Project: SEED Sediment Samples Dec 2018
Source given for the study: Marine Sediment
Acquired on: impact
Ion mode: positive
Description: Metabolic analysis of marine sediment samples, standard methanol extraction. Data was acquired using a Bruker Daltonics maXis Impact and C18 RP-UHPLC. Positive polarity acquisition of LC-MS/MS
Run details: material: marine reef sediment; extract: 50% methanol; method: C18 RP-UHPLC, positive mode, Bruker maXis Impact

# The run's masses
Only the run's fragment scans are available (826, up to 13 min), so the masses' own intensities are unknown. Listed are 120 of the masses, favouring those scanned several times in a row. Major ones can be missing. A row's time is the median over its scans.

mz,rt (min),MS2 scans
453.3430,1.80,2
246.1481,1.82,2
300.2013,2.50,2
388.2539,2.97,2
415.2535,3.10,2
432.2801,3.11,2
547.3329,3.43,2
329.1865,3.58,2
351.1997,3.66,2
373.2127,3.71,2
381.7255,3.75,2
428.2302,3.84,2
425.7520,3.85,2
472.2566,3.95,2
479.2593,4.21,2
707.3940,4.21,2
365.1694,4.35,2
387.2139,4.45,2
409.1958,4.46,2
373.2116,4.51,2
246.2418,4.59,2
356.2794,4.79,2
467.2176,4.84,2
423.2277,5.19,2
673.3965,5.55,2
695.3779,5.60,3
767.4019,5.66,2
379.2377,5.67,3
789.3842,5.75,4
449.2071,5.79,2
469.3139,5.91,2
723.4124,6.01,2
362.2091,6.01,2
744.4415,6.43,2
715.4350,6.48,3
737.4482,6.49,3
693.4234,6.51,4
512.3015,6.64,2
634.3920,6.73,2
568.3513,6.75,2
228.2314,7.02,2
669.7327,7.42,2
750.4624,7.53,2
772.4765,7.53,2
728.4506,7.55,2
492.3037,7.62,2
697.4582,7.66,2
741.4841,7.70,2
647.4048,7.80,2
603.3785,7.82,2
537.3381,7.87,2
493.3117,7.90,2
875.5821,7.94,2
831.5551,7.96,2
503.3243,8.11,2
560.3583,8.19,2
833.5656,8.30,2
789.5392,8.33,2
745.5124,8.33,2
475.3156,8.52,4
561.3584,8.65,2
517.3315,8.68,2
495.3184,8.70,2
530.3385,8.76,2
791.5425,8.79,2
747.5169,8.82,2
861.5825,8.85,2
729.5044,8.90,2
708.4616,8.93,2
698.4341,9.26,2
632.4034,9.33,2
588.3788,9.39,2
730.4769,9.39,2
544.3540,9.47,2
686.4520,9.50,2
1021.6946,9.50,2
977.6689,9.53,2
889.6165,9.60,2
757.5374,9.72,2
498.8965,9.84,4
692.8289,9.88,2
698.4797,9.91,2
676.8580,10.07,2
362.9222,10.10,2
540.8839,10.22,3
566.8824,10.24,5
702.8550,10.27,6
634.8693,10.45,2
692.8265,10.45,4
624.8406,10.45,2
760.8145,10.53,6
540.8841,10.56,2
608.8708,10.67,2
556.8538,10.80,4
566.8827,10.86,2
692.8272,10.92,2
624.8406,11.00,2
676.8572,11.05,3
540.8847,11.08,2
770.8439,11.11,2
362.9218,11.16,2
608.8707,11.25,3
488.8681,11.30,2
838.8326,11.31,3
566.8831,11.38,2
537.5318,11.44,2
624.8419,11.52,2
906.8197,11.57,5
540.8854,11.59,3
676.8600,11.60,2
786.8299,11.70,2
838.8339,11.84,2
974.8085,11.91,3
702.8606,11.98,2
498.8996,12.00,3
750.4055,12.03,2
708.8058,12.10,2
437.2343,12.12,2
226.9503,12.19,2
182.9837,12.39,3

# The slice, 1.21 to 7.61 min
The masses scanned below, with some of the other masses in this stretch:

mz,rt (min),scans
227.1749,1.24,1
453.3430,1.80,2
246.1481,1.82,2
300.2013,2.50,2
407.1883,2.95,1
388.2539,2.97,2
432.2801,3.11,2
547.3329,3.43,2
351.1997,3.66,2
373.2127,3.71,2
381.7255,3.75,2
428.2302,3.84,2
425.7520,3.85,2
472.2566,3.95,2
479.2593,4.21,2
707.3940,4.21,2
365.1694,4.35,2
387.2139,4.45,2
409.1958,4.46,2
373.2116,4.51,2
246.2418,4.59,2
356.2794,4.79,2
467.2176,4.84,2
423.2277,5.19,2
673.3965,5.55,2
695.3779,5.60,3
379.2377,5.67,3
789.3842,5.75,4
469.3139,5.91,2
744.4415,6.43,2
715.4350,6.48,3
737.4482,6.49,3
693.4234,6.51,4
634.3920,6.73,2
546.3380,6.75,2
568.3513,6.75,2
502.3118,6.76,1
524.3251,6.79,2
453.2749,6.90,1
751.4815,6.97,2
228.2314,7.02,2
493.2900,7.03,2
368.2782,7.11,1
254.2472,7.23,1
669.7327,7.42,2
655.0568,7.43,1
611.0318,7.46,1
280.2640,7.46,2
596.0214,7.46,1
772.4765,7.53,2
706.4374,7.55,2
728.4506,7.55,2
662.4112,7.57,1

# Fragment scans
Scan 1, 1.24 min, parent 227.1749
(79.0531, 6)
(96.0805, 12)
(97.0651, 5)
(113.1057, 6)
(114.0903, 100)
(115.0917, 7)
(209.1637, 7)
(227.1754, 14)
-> Composition C12H23N2O2+; not identified further. This scan alone may not settle the call.
Peak formulas, by exact mass:
  227.1754: C12H23N2O2+ precursor
  209.1637: C12H21N2O+ (H2O lost)
  114.0903: C6H12NO+
  97.0651: C6H9O+
  96.0805: C6H10N+

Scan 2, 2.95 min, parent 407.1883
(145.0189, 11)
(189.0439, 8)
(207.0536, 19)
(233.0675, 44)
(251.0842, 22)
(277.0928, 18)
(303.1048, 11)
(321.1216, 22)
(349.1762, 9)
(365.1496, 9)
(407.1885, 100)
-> Best ion formula, uncertain: C16H32NaO10+. This scan alone may not settle the call. Much of the strong signal is not assigned to this ion.

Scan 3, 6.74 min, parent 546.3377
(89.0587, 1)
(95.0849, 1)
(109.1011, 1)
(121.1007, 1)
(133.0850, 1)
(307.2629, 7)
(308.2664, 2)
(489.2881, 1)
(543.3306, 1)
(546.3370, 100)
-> Low-mass fragments fit 121.1007 C9H13+, 109.1011 C8H13+, 95.0849 C7H11+. Formula: undetermined. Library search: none.

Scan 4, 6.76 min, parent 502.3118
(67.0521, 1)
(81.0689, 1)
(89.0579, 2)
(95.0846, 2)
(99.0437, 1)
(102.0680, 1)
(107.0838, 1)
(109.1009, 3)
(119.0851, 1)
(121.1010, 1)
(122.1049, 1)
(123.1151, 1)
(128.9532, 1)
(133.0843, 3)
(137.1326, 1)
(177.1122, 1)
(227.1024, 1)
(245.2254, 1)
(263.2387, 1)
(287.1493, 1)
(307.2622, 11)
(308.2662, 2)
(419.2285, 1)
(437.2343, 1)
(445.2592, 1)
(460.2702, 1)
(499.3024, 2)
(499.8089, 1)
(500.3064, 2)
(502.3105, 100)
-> Low-mass fragments fit 137.1326 C10H17+, 121.1010 C9H13+, 119.0851 C9H11+, 109.1009 C8H13+, 99.0437 C5H7O2+. Formula: undetermined. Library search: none.

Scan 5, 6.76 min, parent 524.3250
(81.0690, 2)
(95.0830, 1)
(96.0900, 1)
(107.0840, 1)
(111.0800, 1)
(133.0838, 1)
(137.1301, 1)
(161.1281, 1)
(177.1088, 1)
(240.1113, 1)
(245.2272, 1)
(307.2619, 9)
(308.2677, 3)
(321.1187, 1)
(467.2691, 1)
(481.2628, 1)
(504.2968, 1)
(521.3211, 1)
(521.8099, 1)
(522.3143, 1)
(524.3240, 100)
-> Low-mass fragments fit 161.1281 C7H17N2O2+, 111.0800 C7H11O+. Formula: undetermined. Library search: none.

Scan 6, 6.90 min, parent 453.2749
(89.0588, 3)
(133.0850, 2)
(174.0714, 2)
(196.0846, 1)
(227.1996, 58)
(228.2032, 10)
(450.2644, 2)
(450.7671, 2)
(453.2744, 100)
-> Tentatively Repaglinide, CCOc1cc(CC(=O)NC(CC(C)C)c2ccccc2N2CCCCC2)ccc1C(=O)O (C27H36N2O4, [M+H]+). This scan alone may not settle the call.
Peak formulas, by exact mass:
  453.2744: C27H37N2O4+ precursor
  227.1996: C14H27O2+
Possible structures for C27H36N2O4 [M+H]+ (probability):
  0.56 Repaglinide, CCOc1cc(CC(=O)NC(CC(C)C)c2ccccc2N2CCCCC2)ccc1C(=O)O
  0.44 not listed

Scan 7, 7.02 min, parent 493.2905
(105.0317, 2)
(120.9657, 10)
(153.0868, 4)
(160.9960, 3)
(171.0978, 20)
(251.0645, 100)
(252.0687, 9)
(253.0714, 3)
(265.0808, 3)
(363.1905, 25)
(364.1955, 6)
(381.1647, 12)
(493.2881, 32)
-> Ion C22H47NaO8P+, likely [M+Na]+ of C22H47O8P; structure open.
Peak formulas, by exact mass:
  493.2881: C22H47NaO8P+ precursor
  381.1647: C14H31NaO8P+
  363.1905: C15H33NaO6P+
  251.0645: C7H17NaO6P+

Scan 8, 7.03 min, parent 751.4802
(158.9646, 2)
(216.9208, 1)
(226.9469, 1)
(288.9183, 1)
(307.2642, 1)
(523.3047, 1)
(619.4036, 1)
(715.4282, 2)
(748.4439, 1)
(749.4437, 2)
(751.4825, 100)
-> Best ion formula, uncertain: C36H72NaO14+. This scan alone may not settle the call.

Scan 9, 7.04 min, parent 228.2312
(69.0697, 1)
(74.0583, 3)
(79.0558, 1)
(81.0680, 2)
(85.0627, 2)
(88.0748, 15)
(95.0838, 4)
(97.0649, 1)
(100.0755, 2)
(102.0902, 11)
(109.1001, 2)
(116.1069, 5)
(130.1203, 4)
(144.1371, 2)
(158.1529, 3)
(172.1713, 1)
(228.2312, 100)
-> [M+H]+ of C14H29NO; a weak lead is Tetradecanamide, CCCCCCCCCCCCCC(N)=O or something close to it. This scan alone may not settle the call.
Peak formulas, by exact mass:
  228.2312: C14H30NO+ precursor
  158.1529: C9H20NO+ (C5H10 lost)
  144.1371: C8H18NO+ (C6H12 lost)
  116.1069: C6H14NO+
  109.1001: C8H13+
  100.0755: C5H10NO+
  97.0649: C6H9O+
  88.0748: C4H10NO+
  69.0697: C5H9+

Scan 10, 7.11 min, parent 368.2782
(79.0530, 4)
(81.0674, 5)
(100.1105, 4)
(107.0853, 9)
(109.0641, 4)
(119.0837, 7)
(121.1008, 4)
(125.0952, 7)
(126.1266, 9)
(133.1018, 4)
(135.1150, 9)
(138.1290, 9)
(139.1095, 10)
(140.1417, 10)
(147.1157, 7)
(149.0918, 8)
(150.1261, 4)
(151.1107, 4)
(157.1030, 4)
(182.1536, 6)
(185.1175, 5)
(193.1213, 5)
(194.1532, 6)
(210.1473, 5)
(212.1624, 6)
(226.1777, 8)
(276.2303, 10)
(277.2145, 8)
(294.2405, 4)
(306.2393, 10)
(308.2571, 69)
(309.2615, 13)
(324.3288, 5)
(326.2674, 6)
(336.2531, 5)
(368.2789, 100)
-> Best ion formula, uncertain: C21H38NO4+. This scan alone may not settle the call.
Peak formulas, by exact mass:
  368.2789: C21H38NO4+ precursor
  336.2531: C20H34NO3+ (CH4O lost)
  326.2674: C19H36NO3+ (C2H2O lost)
  308.2571: C19H34NO2+ (C2H4O2 lost)
  194.1532: C12H20NO+
  193.1213: C12H17O2+
  185.1175: C10H17O3+
  182.1536: C11H20NO+
  151.1107: C10H15O+
  147.1157: C11H15+
  133.1018: C10H13+
  126.1266: C8H16N+
  125.0952: C8H13O+
  121.1008: C9H13+
  109.0641: C7H9O+
  107.0853: C8H11+

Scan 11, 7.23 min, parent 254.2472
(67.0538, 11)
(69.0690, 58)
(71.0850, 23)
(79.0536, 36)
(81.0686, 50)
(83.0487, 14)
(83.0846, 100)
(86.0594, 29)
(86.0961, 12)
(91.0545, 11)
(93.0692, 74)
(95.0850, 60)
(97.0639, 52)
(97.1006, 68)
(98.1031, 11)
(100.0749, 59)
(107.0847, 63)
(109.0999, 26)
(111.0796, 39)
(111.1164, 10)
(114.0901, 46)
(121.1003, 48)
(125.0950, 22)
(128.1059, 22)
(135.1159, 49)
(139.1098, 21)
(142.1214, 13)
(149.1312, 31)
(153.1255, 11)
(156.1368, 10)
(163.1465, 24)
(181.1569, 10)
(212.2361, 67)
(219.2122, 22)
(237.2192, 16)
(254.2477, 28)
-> A weak lead: FA 16:1 amide, C16H31NO, [M+H]+.
Peak formulas, by exact mass:
  254.2477: C16H32NO+ precursor
  212.2361: C14H30N+ (C2H2O lost)
  135.1159: C10H15+
  128.1059: C7H14NO+
  125.0950: C8H13O+
  121.1003: C9H13+
  111.1164: C8H15+
  111.0796: C7H11O+
  107.0847: C8H11+
  100.0749: C5H10NO+
  97.1006: C7H13+
  97.0639: C6H9O+
  95.0850: C7H11+
  93.0692: C7H9+
  91.0545: C7H7+
  86.0961: C5H12N+
  86.0594: C4H8NO+
  83.0846: C6H11+
  83.0487: C5H7O+
  79.0536: C6H7+
  71.0850: C5H11+
  69.0690: C5H9+
  67.0538: C5H7+

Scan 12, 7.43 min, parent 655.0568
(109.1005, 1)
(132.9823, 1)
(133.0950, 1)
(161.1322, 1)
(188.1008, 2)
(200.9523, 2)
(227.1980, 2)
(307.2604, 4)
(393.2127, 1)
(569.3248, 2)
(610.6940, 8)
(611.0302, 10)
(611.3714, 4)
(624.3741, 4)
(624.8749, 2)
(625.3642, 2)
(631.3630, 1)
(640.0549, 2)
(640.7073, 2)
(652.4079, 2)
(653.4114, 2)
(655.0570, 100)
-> Low-mass fragments fit 161.1322 C12H17+, 109.1005 C8H13+. Formula: undetermined. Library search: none.

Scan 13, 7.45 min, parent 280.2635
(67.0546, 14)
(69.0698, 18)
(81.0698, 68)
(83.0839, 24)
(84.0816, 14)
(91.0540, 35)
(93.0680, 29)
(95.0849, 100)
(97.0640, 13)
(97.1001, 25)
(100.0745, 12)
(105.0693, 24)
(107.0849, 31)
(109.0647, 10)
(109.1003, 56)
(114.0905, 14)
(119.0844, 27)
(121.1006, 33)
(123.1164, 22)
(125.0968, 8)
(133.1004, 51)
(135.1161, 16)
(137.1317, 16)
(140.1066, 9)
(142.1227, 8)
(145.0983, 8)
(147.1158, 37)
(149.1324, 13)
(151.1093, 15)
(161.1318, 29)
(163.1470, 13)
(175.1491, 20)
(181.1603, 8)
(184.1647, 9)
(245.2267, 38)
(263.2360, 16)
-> A weak lead: FA 18:2 amide, C18H33NO, [M+H]+.
Peak formulas, by exact mass:
  263.2360: C18H31O+ (NH3 lost)
  245.2267: C18H29+ (H2O + NH3 lost)
  163.1470: C12H19+
  149.1324: C11H17+
  147.1158: C11H15+
  142.1227: C8H16NO+
  140.1066: C8H14NO+
  137.1317: C10H17+
  135.1161: C10H15+
  133.1004: C10H13+
  125.0968: C8H13O+
  123.1164: C9H15+
  121.1006: C9H13+
  119.0844: C9H11+
  114.0905: C6H12NO+
  109.1003: C8H13+
  109.0647: C7H9O+
  107.0849: C8H11+
  105.0693: C8H9+
  97.1001: C7H13+
  97.0640: C6H9O+
  95.0849: C7H11+
  91.0540: C7H7+
  84.0816: C5H10N+
  81.0698: C6H9+
  69.0698: C5H9+
  67.0546: C5H7+

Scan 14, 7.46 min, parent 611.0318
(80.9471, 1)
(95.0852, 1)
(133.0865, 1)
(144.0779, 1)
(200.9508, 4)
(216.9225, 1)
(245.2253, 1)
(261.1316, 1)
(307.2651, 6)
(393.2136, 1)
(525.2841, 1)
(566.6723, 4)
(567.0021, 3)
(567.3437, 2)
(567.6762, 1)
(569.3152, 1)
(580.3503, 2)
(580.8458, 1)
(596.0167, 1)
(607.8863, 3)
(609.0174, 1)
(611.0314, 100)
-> Reads as inorganic or metal-containing ion. This scan alone may not settle the call.

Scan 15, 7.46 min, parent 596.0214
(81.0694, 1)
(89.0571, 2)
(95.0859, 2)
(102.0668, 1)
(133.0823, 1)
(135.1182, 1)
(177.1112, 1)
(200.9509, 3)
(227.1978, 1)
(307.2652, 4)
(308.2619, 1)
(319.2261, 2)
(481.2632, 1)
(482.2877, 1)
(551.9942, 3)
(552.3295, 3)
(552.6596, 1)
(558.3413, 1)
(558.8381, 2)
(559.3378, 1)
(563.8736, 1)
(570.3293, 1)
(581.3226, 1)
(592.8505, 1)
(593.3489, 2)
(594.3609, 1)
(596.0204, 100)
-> Low-mass fragments fit 95.0859 C7H11+, 81.0694 C6H9+. Formula: undetermined. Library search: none.

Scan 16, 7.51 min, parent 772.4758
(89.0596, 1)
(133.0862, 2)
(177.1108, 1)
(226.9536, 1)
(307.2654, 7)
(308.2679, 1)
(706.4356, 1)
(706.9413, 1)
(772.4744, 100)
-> Low-mass fragments fit 133.0862 C6H13O3+, 89.0596 C4H9O2+. Formula: undetermined. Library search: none.

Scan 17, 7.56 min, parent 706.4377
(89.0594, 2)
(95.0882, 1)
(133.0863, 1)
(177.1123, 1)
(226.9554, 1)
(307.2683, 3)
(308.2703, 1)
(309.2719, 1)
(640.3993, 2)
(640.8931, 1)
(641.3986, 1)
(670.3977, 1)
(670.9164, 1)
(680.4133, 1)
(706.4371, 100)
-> Low-mass fragments fit 133.0863 C6H13O3+, 89.0594 C4H9O2+. Formula: undetermined. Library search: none.

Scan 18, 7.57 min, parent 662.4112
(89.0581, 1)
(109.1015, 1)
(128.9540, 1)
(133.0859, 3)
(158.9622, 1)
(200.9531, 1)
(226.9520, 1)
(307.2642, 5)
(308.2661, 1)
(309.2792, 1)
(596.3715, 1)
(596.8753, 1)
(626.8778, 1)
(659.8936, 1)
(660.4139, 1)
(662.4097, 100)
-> Low-mass fragments fit 133.0859 C6H13O3+, 109.1015 C8H13+. Formula: undetermined. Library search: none.

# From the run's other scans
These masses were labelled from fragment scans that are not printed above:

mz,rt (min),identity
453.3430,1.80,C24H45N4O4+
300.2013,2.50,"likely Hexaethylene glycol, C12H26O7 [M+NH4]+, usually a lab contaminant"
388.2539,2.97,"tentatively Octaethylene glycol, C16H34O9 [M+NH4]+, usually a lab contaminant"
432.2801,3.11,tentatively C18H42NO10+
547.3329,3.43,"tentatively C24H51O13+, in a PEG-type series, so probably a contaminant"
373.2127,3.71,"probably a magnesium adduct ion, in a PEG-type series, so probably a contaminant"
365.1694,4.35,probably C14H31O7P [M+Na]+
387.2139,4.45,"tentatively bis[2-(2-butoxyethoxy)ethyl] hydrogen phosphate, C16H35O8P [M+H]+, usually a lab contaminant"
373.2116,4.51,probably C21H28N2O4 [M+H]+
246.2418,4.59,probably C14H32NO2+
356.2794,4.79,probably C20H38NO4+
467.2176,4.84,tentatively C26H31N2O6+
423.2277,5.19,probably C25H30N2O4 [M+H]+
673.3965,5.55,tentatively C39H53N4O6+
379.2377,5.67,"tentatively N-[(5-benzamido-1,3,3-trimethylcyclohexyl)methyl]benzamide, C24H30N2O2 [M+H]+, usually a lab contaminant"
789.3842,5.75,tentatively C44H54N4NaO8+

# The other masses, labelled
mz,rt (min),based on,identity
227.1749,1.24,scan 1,probably C12H23N2O2+
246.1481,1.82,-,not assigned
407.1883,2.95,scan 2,tentatively C16H32NaO10+ (the spectrum may be mixed)
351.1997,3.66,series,"likely a PEG-type polymer or detergent, in a series with steps of C2H4O"
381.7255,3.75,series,"likely a PEG-type polymer or detergent, in a series with steps of C2H4O"
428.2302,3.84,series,"likely a PEG-type polymer or detergent, in a series with steps of C2H4O"
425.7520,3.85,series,"likely a PEG-type polymer or detergent, in a series with steps of C2H4O"
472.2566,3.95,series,"likely a PEG-type polymer or detergent, in a series with steps of C2H4O"
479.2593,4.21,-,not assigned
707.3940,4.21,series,"likely a PEG-type polymer or detergent, in a series with steps of C2H4O"
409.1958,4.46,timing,"probably [M+Na]+ of the molecule that gives 387.2139 (C16H35O8P), usually a lab contaminant"
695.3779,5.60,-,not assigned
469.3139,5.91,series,"likely a PEG-type polymer or detergent, in a series with steps of C2H4O"
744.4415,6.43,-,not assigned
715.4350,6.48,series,"likely a PEG-type polymer or detergent, in a series with steps of C2H4O"
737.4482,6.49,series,"likely a PEG-type polymer or detergent, in a series with steps of C2H4O"
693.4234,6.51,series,"likely a PEG-type polymer or detergent, in a series with steps of C2H4O"
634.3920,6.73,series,"likely a PEG-type polymer or detergent, in a series with steps of C2H4O"
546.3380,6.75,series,"likely a PEG-type polymer or detergent, in a series with steps of C2H4O"
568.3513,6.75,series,"likely a PEG-type polymer or detergent, in a series with steps of C2H4O"
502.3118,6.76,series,"likely a PEG-type polymer or detergent, in a series with steps of C2H4O"
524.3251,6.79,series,"likely a PEG-type polymer or detergent, in a series with steps of C2H4O"
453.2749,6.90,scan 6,"tentatively Repaglinide, C27H36N2O4 [M+H]+"
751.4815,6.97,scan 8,"tentatively C36H72NaO14+, in a PEG-type series, so probably a contaminant"
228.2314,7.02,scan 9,"tentatively Tetradecanamide or an isomer, C14H29NO [M+H]+, usually a lab contaminant"
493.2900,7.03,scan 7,probably C22H47O8P [M+Na]+
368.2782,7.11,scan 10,tentatively C21H38NO4+
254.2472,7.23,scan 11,"tentatively FA 16:1 amide, C16H31NO [M+H]+, usually a lab contaminant"
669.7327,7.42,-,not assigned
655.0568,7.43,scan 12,not assigned
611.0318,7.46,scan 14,probably an inorganic or metal-containing ion
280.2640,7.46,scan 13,"tentatively FA 18:2 amide, C18H33NO [M+H]+"
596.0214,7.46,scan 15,not assigned
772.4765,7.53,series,"likely a PEG-type polymer or detergent, in a series with steps of C2H4O"
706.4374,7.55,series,"likely a PEG-type polymer or detergent, in a series with steps of C2H4O"
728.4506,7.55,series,"likely a PEG-type polymer or detergent, in a series with steps of C2H4O"
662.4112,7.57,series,"likely a PEG-type polymer or detergent, in a series with steps of C2H4O"

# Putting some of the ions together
- At 4.45 min, 2 masses probably come from one molecule, tentatively bis[2-(2-butoxyethoxy)ethyl] hydrogen phosphate (C16H35O8P), usually a lab contaminant: 387.2139 [M+H]+ and 409.1958 [M+Na]+.